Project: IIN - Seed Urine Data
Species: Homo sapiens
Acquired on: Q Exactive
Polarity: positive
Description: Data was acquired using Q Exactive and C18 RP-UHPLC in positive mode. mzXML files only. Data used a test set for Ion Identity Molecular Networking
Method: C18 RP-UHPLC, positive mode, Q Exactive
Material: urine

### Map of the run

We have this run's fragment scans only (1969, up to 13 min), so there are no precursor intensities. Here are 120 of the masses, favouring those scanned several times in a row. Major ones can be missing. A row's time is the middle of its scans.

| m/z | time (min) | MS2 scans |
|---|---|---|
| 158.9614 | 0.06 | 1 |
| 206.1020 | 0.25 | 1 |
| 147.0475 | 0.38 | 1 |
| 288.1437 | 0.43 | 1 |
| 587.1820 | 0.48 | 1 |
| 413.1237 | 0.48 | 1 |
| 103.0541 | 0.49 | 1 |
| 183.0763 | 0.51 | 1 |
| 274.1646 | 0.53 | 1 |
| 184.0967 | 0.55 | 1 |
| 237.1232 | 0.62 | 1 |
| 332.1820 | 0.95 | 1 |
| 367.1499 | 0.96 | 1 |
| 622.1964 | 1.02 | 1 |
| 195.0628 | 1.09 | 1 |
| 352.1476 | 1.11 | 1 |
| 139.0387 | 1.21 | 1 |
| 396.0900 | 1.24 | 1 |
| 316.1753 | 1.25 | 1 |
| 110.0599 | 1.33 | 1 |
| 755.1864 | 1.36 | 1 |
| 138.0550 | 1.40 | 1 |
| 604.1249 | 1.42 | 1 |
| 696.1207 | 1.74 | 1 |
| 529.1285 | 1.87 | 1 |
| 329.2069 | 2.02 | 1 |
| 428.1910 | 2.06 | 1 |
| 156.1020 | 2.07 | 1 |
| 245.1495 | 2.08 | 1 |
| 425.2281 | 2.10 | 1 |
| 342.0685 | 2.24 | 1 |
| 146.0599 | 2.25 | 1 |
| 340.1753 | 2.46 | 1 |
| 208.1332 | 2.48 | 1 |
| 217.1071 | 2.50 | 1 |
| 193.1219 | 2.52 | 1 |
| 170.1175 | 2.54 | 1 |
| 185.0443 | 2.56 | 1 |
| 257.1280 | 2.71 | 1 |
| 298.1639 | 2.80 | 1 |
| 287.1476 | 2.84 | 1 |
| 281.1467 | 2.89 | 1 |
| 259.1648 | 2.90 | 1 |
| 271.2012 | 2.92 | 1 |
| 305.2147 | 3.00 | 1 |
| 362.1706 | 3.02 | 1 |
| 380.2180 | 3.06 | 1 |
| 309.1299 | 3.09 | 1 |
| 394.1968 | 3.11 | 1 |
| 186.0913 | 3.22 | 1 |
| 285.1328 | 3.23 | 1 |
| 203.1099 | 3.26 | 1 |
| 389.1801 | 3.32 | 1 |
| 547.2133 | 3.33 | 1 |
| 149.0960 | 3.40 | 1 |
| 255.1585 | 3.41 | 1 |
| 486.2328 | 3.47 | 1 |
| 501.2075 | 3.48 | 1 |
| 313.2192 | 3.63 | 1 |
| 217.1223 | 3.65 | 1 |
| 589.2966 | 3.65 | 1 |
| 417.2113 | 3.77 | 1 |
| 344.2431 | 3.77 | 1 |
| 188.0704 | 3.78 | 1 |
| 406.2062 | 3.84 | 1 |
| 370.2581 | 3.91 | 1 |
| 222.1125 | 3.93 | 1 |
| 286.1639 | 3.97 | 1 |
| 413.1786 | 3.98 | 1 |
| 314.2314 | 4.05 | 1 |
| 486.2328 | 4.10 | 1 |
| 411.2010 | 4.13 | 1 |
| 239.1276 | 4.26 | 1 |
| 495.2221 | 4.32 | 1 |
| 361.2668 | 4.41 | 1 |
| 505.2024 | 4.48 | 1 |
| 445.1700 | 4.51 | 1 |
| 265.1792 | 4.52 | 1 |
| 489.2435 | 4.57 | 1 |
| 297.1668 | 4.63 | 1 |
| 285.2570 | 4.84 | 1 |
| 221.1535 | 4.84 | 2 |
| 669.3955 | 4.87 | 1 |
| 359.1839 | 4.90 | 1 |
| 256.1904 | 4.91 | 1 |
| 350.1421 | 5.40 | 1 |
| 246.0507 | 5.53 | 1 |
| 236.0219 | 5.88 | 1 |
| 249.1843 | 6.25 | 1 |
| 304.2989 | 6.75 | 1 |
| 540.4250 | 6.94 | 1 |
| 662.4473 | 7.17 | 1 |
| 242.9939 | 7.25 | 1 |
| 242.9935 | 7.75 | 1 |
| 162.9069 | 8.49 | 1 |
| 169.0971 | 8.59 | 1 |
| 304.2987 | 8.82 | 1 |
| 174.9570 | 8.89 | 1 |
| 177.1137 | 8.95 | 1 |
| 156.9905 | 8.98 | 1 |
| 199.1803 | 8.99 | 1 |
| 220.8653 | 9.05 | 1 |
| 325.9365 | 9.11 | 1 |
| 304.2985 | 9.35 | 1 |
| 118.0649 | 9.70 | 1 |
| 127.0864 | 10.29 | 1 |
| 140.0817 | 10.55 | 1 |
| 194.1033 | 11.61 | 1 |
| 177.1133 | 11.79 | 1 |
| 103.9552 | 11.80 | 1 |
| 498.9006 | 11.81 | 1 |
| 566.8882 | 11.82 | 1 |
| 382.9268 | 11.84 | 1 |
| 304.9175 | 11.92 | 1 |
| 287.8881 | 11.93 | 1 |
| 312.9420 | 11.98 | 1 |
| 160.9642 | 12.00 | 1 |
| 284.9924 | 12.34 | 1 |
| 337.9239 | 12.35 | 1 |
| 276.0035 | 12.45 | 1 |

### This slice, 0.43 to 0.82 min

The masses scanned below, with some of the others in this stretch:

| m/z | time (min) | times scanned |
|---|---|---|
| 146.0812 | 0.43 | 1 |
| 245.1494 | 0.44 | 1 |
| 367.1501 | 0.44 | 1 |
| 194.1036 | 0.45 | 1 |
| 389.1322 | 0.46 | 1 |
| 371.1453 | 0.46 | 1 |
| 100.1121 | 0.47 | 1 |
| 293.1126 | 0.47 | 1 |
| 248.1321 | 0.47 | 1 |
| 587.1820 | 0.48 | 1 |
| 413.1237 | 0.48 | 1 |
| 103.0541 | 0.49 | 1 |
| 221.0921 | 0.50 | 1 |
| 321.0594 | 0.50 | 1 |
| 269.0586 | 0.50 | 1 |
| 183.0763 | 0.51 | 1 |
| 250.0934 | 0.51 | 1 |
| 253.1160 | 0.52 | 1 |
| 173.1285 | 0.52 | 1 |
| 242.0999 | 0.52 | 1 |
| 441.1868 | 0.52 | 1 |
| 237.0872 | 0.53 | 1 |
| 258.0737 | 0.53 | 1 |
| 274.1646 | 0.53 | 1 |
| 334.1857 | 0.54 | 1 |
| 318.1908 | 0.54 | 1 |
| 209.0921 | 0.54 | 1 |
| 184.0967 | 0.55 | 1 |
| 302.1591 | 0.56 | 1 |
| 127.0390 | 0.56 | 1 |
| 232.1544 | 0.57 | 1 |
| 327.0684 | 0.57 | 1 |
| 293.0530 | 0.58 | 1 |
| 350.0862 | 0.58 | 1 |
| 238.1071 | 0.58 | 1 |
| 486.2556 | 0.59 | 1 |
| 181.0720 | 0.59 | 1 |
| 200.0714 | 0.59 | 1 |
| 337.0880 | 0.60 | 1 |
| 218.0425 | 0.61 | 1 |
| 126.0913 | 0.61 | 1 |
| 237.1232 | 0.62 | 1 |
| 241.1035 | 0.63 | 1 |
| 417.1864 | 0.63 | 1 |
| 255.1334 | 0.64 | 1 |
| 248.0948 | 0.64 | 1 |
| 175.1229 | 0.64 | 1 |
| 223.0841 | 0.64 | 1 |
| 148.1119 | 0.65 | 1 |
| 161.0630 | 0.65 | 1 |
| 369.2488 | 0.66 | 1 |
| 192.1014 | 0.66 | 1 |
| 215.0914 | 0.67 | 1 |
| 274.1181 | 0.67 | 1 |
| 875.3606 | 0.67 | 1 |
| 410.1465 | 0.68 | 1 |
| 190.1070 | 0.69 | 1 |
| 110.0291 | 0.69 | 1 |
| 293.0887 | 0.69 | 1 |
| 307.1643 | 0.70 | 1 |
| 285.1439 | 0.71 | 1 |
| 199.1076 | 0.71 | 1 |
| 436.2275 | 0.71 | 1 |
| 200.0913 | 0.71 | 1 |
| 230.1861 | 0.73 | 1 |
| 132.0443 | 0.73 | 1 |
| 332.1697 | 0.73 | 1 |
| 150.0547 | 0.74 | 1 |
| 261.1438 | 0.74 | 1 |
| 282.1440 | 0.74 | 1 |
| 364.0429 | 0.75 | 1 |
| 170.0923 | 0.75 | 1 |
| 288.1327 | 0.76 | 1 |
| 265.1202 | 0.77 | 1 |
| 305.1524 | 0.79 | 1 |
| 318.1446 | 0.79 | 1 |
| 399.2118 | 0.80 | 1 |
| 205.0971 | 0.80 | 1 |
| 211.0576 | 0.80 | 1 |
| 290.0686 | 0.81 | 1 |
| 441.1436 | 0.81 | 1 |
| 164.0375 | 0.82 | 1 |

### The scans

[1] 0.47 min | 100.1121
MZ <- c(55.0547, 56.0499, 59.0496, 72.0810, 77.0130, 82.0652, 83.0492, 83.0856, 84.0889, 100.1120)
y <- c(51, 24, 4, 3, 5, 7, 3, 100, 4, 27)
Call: [M+H]+ of C6H13N, probably Cyclohexylamine, NC1CCCCC1. Class: Organonitrogen compounds.
Peak assignments:
55.0547 = C4H7+ (C2H7N lost)
56.0499 = C3H6N+ (C3H8 lost)
83.0856 = C6H11+ (NH3 lost)
100.1120 = C6H14N+ precursor
Candidates for C6H13N [M+H]+, with the chance of each:
Cyclohexylamine, NC1CCCCC1 79%
none of these 21%

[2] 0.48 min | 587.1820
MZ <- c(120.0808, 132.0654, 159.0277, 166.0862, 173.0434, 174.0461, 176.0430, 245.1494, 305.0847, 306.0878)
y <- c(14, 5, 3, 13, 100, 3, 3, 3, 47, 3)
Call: Ion formula probably C22H28N8NaO10+.
Peak assignments:
120.0808 = C8H10N+
132.0654 = C5H10NO3+
166.0862 = C9H12NO2+
Candidates for C11H14N4O5 [2M+Na]+, with the chance of each:
6-O-methylinosine, COc1ncnc2c1ncn2C1OC(CO)C(O)C1O 22%
1-Methylinosine, Cn1cnc2c(ncn2C2OC(CO)C(O)C2O)c1=O 8%
none of these 70%

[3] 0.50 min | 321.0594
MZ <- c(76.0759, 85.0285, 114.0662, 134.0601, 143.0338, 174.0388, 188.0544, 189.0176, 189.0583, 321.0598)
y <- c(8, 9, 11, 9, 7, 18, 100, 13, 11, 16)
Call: Precursor loses C5H8O4 to 189.0176. Small ions: 114.0662 C4H8N3O+, 85.0285 C4H5O2+, 76.0759 C3H10NO+.

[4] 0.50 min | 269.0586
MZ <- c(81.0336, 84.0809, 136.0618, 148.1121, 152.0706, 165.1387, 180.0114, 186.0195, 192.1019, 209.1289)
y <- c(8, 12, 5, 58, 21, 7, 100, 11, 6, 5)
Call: Small ions: 152.0706 C8H10NO2+, 84.0809 C5H10N+, 81.0336 C5H5O+.

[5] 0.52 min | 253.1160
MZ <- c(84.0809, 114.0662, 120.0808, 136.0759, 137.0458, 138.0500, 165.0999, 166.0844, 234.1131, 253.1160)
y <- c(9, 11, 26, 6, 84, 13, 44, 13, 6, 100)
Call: Likely formula C10H18N2O4 ([M+Na]+, ion C10H18N2NaO4+).

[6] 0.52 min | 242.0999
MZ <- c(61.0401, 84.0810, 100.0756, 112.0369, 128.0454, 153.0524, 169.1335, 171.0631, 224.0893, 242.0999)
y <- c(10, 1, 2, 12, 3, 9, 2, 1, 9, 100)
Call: [M+Na]+ of C9H17NO5; probably pantothenic acid, CC(C)(CO)C(O)C(=O)NCCC(=O)O or a near isomer.
Peak assignments:
84.0810 = C5H10N+
100.0756 = C5H10NO+
112.0369 = C3H7NNaO2+
153.0524 = C6H10NaO3+ (C3H7NO2 lost)
171.0631 = C6H12NaO4+ (C3H5NO lost)
224.0893 = C9H15NNaO4+ (H2O lost)
242.0999 = C9H17NNaO5+ precursor
Candidates for C9H17NO5 [M+Na]+, with the chance of each:
pantothenic acid, CC(C)(CO)C(O)C(=O)NCCC(=O)O 40%
none of these 60%

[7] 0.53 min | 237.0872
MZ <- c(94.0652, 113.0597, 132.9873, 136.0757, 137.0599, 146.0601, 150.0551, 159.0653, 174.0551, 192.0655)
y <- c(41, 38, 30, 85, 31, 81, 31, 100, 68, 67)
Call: [M+H]+ of C11H12N2O4, probably Formylkynurenine, NC(CC(=O)c1ccccc1NC=O)C(=O)O. Class: Organooxygen compounds.
Peak assignments:
94.0652 = C6H8N+
113.0597 = C6H9O2+
136.0757 = C8H10NO+
137.0599 = C8H9O2+
146.0601 = C9H8NO+ (C2H5NO3 lost)
150.0551 = C8H8NO2+ (piece *C(=O)c1ccccc1NC=O)
159.0653 = C7H11O4+ (C4H2N2 lost)
174.0551 = C10H8NO2+ (CH5NO2 lost)
192.0655 = C10H10NO3+ (CH3NO lost)
Candidates for C11H12N2O4 [M+H]+, with the chance of each:
Formylkynurenine, NC(CC(=O)c1ccccc1NC=O)C(=O)O 79%
4-(2-aminophenyl)-2-formamido-4-oxobutanoic acid, Nc1ccccc1C(=O)CC(NC=O)C(=O)O 7%
none of these 14%

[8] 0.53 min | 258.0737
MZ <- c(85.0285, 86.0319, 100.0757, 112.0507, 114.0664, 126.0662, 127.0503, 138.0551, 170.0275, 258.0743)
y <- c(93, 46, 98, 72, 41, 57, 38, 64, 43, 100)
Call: Comes out with scan 6, and together they fit one molecule, C9H17NO5, as [M+Na]+ there and [M+K]+ here. From this scan alone: Ion formula probably C12H13NNaO4+. Another ion of the same compound would help confirm this.

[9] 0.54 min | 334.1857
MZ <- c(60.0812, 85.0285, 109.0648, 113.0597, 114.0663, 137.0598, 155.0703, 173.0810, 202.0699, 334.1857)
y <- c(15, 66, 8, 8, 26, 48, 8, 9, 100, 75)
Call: The ion is C15H28NO7+.
Peak assignments:
60.0812 = C3H10N+
85.0285 = C4H5O2+
109.0648 = C7H9O+
113.0597 = C6H9O2+
137.0598 = C8H9O2+
155.0703 = C8H11O3+
173.0810 = C8H13O4+
334.1857 = C15H28NO7+ precursor

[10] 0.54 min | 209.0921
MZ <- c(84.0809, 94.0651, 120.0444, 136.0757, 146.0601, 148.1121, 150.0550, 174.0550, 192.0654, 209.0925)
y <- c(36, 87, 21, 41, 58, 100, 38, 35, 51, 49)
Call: C10H12N2O3, seen as [M+H]+; assigned to Kynurenine, Nc1ccccc1C(=O)CC(N)C(=O)O.
Peak assignments:
84.0809 = C5H10N+
94.0651 = C6H8N+ (piece *c1ccccc1N)
120.0444 = C7H6NO+ (piece *C(=O)c1ccccc1N)
136.0757 = C8H10NO+ (piece *CC(=O)c1ccccc1N)
146.0601 = C9H8NO+ (CH5NO2 lost)
150.0550 = C8H8NO2+ (C2H5NO lost)
174.0550 = C10H8NO2+ (H2O + NH3 lost)
192.0654 = C10H10NO3+ (NH3 lost)
209.0925 = C10H13N2O3+ precursor
Candidates for C10H12N2O3 [M+H]+, with the chance of each:
Kynurenine, Nc1ccccc1C(=O)CC(N)C(=O)O 92%
none of these 8%

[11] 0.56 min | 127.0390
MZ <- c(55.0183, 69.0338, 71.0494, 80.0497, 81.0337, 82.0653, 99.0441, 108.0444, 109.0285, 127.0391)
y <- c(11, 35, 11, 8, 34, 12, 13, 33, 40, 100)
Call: Precursor loses H2O to 109.0285, CO to 99.0441, CH2O2 to 81.0337. Small ions: 109.0285 C6H5O2+, 99.0441 C5H7O2+, 81.0337 C5H5O+, 71.0494 C4H7O+, 69.0338 C4H5O+, 55.0183 C3H3O+.

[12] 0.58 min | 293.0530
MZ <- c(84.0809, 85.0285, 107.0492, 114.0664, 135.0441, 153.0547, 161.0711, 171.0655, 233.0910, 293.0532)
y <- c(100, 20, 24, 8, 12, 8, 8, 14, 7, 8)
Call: Likely formula C11H14N2O5 ([M+K]+, ion C11H14KN2O5+). Another ion of the same compound would help confirm this.
Peak assignments:
84.0809 = C5H10N+
85.0285 = C4H5O2+
107.0492 = C7H7O+
135.0441 = C8H7O2+
153.0547 = C8H9O3+
161.0711 = C9H9N2O+
171.0655 = C8H11O4+
293.0532 = C11H14KN2O5+ precursor

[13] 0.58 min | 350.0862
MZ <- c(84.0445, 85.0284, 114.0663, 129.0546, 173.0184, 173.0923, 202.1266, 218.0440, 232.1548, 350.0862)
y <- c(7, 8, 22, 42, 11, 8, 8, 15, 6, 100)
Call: Precursor loses C5H8O4 to 218.0440. Small ions: 173.0923 C7H13N2O3+, 129.0546 C6H9O3+, 114.0663 C4H8N3O+, 85.0284 C4H5O2+, 84.0445 C4H6NO+.

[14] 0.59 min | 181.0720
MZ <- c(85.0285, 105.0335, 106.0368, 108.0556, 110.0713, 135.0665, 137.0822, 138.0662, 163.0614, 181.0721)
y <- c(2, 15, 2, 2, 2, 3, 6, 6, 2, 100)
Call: The ion is C7H9N4O2+. Class: Imidazopyrimidines.
Peak assignments:
85.0285 = C4H5O2+ (C3H4N4 lost)
108.0556 = C5H6N3+ (C2H3NO2 lost)
110.0713 = C5H8N3+ (C2HNO2 lost)
135.0665 = C6H7N4+ (CH2O2 lost)
137.0822 = C6H9N4+ (CO2 lost)
138.0662 = C6H8N3O+ (HNCO lost)
163.0614 = C7H7N4O+ (H2O lost)
181.0721 = C7H9N4O2+ precursor

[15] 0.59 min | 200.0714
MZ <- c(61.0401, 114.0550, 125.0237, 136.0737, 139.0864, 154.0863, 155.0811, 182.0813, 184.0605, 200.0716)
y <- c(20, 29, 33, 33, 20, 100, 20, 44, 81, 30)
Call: The ion is C7H15NNaO2S+. Another ion of the same compound would help confirm this. Much of the strong signal is not assigned to this ion.

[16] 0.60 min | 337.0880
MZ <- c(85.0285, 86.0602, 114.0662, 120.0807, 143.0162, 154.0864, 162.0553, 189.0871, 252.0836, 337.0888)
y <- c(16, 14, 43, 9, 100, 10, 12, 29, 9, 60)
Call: Ion formula probably C14H18NaO8+. Another ion of the same compound would help confirm this.

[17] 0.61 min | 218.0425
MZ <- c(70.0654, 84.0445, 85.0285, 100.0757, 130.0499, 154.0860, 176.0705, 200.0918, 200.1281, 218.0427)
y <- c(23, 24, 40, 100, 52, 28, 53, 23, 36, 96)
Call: Small ions: 130.0499 C5H8NO3+, 85.0285 C4H5O2+, 84.0445 C4H6NO+.

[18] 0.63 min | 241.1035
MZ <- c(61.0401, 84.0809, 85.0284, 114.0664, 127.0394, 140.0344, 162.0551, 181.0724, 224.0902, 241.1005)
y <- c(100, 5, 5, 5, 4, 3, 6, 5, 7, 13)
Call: Ion formula probably C7H17N2O7+. Another ion of the same compound would help confirm this.
Peak assignments:
84.0809 = C5H10N+
85.0284 = C4H5O2+
127.0394 = C6H7O3+
241.1005 = C7H17N2O7+ precursor

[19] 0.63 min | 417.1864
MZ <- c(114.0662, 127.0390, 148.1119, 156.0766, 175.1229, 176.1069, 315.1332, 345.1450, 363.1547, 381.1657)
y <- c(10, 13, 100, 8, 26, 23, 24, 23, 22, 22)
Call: Precursor loses 2 H2O to 381.1657, 3 H2O to 363.1547. Small ions: 156.0766 C6H10N3O2+, 148.1119 C10H14N+, 127.0390 C6H7O3+, 114.0662 C4H8N3O+.

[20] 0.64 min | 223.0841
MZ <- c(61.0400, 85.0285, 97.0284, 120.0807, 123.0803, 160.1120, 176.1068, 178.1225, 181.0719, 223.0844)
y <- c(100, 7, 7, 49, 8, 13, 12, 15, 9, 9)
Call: [M+K]+ of C9H16N2O2; best candidate, uncertain: N-[3-(2-oxopyrrolidin-1-yl)propyl]acetamide, CC(=O)NCCCN1CCCC1=O. Class: Pyrrolidines. Another ion of the same compound would help confirm this.
Peak assignments:
85.0285 = C4H5O2+
97.0284 = C5H5O2+
120.0807 = C8H10N+
123.0803 = C8H11O+
223.0844 = C9H16KN2O2+ precursor

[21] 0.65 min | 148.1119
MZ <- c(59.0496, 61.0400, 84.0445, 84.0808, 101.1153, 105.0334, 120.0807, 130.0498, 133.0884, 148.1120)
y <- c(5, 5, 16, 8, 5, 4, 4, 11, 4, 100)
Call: The ion is C10H14N+. This scan alone may not settle the call.

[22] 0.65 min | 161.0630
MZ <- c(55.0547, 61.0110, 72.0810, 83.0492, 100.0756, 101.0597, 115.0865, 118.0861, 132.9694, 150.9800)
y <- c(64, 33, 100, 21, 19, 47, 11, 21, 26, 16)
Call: The ion is C7H13O2S+. Another ion of the same compound would help confirm this. Much of the strong signal is not assigned to this ion.

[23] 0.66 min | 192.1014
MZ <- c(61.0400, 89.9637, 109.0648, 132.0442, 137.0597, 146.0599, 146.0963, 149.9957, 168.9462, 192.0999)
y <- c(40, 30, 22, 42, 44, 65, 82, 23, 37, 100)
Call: Candidate ion formulas, none certain: C11H14NO2+, score 0.52. Top candidate: [M+H]+ of C11H13NO2. If C11H14NO2+: assigned ions: 146.0963 C10H12N+, 146.0599 C9H8NO+, 137.0597 C8H9O2+, 132.0442 C8H6NO+, 109.0648 C7H9O+. Precursor loses CH2O2 to 146.0963, C2H6O to 146.0599.

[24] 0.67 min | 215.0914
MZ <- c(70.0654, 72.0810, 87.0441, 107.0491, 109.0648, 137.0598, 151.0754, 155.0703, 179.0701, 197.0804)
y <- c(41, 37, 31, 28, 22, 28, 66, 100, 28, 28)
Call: Precursor loses H2O to 197.0804, 2 H2O to 179.0701, C2H4O2 to 155.0703, CH2O2 + H2O to 151.0754. Small ions: 155.0703 C8H11O3+, 109.0648 C7H9O+, 107.0491 C7H7O+, 87.0441 C4H7O2+, 72.0810 C4H10N+, 70.0654 C4H8N+.

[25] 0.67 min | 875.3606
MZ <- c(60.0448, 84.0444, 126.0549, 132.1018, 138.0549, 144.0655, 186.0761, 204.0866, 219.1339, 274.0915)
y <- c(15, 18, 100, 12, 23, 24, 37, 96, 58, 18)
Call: Ion formula probably C34H59N4O22+.
Peak assignments:
60.0448 = C2H6NO+
84.0444 = C4H6NO+
126.0549 = C6H8NO2+
132.1018 = C6H14NO2+
138.0549 = C7H8NO2+
144.0655 = C6H10NO3+
186.0761 = C8H12NO4+
204.0866 = C8H14NO5+
219.1339 = C9H19N2O4+
274.0915 = C11H16NO7+

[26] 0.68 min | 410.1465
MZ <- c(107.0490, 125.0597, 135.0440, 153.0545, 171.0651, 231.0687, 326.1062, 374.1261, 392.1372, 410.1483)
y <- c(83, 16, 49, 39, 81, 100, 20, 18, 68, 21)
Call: Candidate ion formulas, none certain: C16H28NO9S+, score 0.36. Precursor loses H2O to 392.1372, 2 H2O to 374.1261. Small ions: 153.0545 C8H9O3+, 125.0597 C7H9O2+, 107.0490 C7H7O+.

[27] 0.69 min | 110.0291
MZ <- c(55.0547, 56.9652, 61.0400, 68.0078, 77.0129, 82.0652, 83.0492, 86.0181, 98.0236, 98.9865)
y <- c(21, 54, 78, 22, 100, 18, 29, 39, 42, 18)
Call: No annotation.

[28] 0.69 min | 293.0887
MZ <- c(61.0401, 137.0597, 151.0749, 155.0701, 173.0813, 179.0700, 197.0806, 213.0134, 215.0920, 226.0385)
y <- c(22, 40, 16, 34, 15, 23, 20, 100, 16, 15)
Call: Small ions: 155.0701 C8H11O3+.

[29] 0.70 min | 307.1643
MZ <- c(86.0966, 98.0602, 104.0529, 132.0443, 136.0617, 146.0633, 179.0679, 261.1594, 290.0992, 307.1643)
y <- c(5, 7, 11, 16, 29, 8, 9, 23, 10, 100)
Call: Ion formula probably C16H23N2O4+. This scan alone may not settle the call.

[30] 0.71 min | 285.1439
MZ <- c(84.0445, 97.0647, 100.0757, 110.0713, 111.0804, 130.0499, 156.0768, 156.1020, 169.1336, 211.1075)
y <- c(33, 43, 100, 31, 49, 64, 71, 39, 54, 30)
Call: Ion formula probably C13H21N2O5+.
Peak assignments:
84.0445 = C4H6NO+
97.0647 = C6H9O+
100.0757 = C5H10NO+
111.0804 = C7H11O+
130.0499 = C5H8NO3+
156.1020 = C8H14NO2+
169.1336 = C9H17N2O+
211.1075 = C10H15N2O3+ (C3H6O2 lost)

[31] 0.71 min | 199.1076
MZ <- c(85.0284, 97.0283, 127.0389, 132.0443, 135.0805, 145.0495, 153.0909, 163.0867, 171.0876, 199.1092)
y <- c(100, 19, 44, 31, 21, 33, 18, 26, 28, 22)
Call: Precursor loses 2 H2O to 163.0867. Small ions: 171.0876 C6H11N4O2+, 135.0805 C9H11O+, 127.0389 C6H7O3+, 97.0283 C5H5O2+, 85.0284 C4H5O2+.

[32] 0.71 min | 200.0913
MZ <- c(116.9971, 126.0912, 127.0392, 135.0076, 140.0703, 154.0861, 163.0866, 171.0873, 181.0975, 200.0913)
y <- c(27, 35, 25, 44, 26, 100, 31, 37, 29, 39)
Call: The ion is C9H14NO4+.

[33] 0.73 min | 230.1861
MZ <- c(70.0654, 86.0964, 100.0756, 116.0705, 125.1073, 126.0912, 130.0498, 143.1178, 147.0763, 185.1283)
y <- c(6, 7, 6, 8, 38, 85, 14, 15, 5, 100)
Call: Ion formula probably C11H24N3O2+.
Peak assignments:
70.0654 = C4H8N+
86.0964 = C5H12N+
100.0756 = C5H10NO+
116.0705 = C5H10NO2+
125.1073 = C7H13N2+
126.0912 = C7H12NO+
143.1178 = C7H15N2O+ (C4H9NO lost)
185.1283 = C9H17N2O2+ (C2H7N lost)

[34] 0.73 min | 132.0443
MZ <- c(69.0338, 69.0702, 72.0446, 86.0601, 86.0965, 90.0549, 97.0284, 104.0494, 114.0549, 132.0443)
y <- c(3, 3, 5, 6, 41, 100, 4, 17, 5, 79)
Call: The ion is C8H6NO+. Another ion of the same compound would help confirm this.

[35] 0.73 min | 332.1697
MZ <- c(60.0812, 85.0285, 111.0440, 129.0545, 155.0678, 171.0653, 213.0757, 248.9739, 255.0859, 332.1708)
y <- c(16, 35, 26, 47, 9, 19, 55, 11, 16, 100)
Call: Likely the lipid CAR 8:2;O3 (C15H25NO7, [M+H]+).
Peak assignments:
60.0812 = C3H10N+
85.0285 = C4H5O2+
111.0440 = C6H7O2+
129.0545 = C6H9O3+
171.0653 = C8H11O4+
213.0757 = C10H13O5+
255.0859 = C12H15O6+
332.1708 = C15H26NO7+ precursor

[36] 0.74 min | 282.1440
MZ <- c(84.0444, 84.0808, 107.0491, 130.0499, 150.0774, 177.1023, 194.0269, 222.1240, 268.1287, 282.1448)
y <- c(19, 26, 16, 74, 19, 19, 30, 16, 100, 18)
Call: Precursor loses C2H4O2 to 222.1240. Small ions: 150.0774 C6H8N5+, 130.0499 C5H8NO3+, 107.0491 C7H7O+, 84.0808 C5H10N+, 84.0444 C4H6NO+.

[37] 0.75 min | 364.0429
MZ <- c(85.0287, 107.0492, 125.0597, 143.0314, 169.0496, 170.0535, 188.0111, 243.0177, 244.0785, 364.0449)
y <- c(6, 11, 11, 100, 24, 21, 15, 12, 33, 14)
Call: Ion formula probably C14H15KNO8+. Another ion of the same compound would help confirm this.

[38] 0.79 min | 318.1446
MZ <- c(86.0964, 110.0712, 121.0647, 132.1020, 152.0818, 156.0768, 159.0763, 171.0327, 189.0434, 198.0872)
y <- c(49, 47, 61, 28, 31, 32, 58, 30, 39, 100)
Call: Likely formula C16H19N3O4 ([M+H]+, ion C16H20N3O4+).
Peak assignments:
86.0964 = C5H12N+
110.0712 = C5H8N3+
121.0647 = C8H9O+
132.1020 = C6H14NO2+
152.0818 = C7H10N3O+
156.0768 = C6H10N3O2+
159.0763 = C6H11N2O3+
198.0872 = C8H12N3O3+

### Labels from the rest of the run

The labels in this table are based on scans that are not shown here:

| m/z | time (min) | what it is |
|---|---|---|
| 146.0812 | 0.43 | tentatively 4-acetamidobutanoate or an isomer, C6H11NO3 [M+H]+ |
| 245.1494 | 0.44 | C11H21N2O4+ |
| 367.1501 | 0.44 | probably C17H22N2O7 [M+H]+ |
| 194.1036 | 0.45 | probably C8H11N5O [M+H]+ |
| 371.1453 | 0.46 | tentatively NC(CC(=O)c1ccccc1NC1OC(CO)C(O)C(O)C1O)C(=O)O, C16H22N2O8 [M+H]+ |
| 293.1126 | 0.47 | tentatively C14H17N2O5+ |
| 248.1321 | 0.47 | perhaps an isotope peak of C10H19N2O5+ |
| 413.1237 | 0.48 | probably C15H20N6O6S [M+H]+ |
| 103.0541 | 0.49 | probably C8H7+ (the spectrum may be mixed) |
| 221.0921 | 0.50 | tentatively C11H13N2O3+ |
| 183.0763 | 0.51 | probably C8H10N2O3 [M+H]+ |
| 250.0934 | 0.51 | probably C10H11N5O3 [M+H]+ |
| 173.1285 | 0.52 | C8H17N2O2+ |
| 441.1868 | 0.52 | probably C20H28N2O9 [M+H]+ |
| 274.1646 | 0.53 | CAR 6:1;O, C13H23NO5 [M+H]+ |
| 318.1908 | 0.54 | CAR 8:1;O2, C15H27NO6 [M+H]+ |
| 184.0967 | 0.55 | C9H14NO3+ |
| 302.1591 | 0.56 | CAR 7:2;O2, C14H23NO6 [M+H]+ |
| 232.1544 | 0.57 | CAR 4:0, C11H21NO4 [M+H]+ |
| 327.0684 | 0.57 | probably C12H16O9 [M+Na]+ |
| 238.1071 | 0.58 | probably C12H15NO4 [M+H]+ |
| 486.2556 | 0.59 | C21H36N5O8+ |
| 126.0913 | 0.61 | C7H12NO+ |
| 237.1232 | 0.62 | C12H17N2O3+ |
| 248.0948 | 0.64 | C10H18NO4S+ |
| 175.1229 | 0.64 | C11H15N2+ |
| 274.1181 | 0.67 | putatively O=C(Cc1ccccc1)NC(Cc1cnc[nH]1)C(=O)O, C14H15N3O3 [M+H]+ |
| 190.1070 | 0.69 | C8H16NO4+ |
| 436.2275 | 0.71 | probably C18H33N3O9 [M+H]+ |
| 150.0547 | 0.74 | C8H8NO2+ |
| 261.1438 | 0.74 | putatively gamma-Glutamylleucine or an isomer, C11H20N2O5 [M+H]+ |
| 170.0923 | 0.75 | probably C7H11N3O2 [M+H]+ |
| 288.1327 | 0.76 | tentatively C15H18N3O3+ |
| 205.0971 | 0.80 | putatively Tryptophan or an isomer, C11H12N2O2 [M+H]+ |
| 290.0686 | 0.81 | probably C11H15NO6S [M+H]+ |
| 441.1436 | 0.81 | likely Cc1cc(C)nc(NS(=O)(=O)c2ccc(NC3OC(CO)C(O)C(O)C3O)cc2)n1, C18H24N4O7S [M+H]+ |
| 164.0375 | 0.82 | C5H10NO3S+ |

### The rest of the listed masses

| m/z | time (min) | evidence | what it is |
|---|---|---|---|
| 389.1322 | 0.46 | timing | probably [M+Na]+ of the molecule that gives 367.1501 (C17H22N2O7) |
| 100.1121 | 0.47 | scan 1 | likely Cyclohexylamine, C6H13N [M+H]+, usually a lab contaminant |
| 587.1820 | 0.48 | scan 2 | tentatively C22H28N8NaO10+ |
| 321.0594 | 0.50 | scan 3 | unknown |
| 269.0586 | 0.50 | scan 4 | unknown |
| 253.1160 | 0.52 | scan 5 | probably C10H18N2O4 [M+Na]+ |
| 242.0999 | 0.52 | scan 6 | likely pantothenic acid or an isomer, C9H17NO5 [M+Na]+ |
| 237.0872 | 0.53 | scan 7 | likely Formylkynurenine, C11H12N2O4 [M+H]+ |
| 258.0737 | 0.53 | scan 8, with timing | tentatively C12H13NNaO4+, though it may just be [M+K]+ of the molecule that gives 242.0999 (likely pantothenic acid or an isomer) |
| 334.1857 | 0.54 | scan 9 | C15H28NO7+ |
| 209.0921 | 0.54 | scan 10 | Kynurenine, C10H12N2O3 [M+H]+ |
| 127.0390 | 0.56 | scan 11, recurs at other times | unknown (perhaps background, or a peak's tail) |
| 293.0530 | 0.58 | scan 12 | probably C11H14N2O5 [M+K]+ |
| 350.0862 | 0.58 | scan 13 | unknown |
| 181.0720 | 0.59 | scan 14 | C7H9N4O2+ |
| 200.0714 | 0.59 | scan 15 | probably C7H15NNaO2S+ (the spectrum may be mixed) |
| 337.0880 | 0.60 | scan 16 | tentatively C14H18NaO8+ |
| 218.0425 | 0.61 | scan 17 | unknown |
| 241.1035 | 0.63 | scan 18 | tentatively C7H17N2O7+ |
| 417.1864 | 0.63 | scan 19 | unknown |
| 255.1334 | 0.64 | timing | probably [M+NH4]+ of the molecule that gives 238.1071 (C12H15NO4) |
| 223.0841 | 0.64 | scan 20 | tentatively N-[3-(2-oxopyrrolidin-1-yl)propyl]acetamide, C9H16N2O2 [M+K]+ |
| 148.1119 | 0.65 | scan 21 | probably C10H14N+ |
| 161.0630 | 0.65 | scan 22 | probably C7H13O2S+ (the spectrum may be mixed) |
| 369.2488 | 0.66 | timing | probably [2M+H]+ of the molecule that gives 223.0841 (tentatively N-[3-(2-oxopyrrolidin-1-yl)propyl]acetamide) |
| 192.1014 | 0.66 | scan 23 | unknown |
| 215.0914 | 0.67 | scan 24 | unknown |
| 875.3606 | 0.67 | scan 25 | tentatively C34H59N4O22+ |
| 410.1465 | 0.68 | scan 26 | unknown |
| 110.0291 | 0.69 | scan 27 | unknown |
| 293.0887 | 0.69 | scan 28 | unknown |
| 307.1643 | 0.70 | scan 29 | tentatively C16H23N2O4+ |
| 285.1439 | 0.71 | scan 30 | tentatively C13H21N2O5+ |
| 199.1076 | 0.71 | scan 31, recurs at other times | unknown (perhaps background, or a peak's tail) |
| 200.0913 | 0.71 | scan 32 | probably C9H14NO4+ |
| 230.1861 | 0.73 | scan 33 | tentatively C11H24N3O2+ |
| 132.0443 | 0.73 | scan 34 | probably C8H6NO+ |
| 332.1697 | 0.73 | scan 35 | likely CAR 8:2;O3, C15H25NO7 [M+H]+ |
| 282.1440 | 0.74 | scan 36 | unknown |
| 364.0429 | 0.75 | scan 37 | tentatively C14H15KNO8+ |
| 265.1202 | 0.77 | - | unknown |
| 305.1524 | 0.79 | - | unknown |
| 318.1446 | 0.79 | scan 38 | probably C16H19N3O4 [M+H]+ |
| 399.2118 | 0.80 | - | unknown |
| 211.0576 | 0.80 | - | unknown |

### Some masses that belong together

- At 0.44 min, 2 masses probably come from one molecule, C17H22N2O7: 367.1501 [M+H]+ and 389.1322 [M+Na]+.
- At 0.58 min, 2 masses probably come from one molecule, C12H15NO4: 238.1071 [M+H]+ and 255.1334 [M+NH4]+.
- At 0.64 min, 2 masses probably come from one molecule, tentatively N-[3-(2-oxopyrrolidin-1-yl)propyl]acetamide (C9H16N2O2): 223.0841 [M+K]+ and 369.2488 [2M+H]+.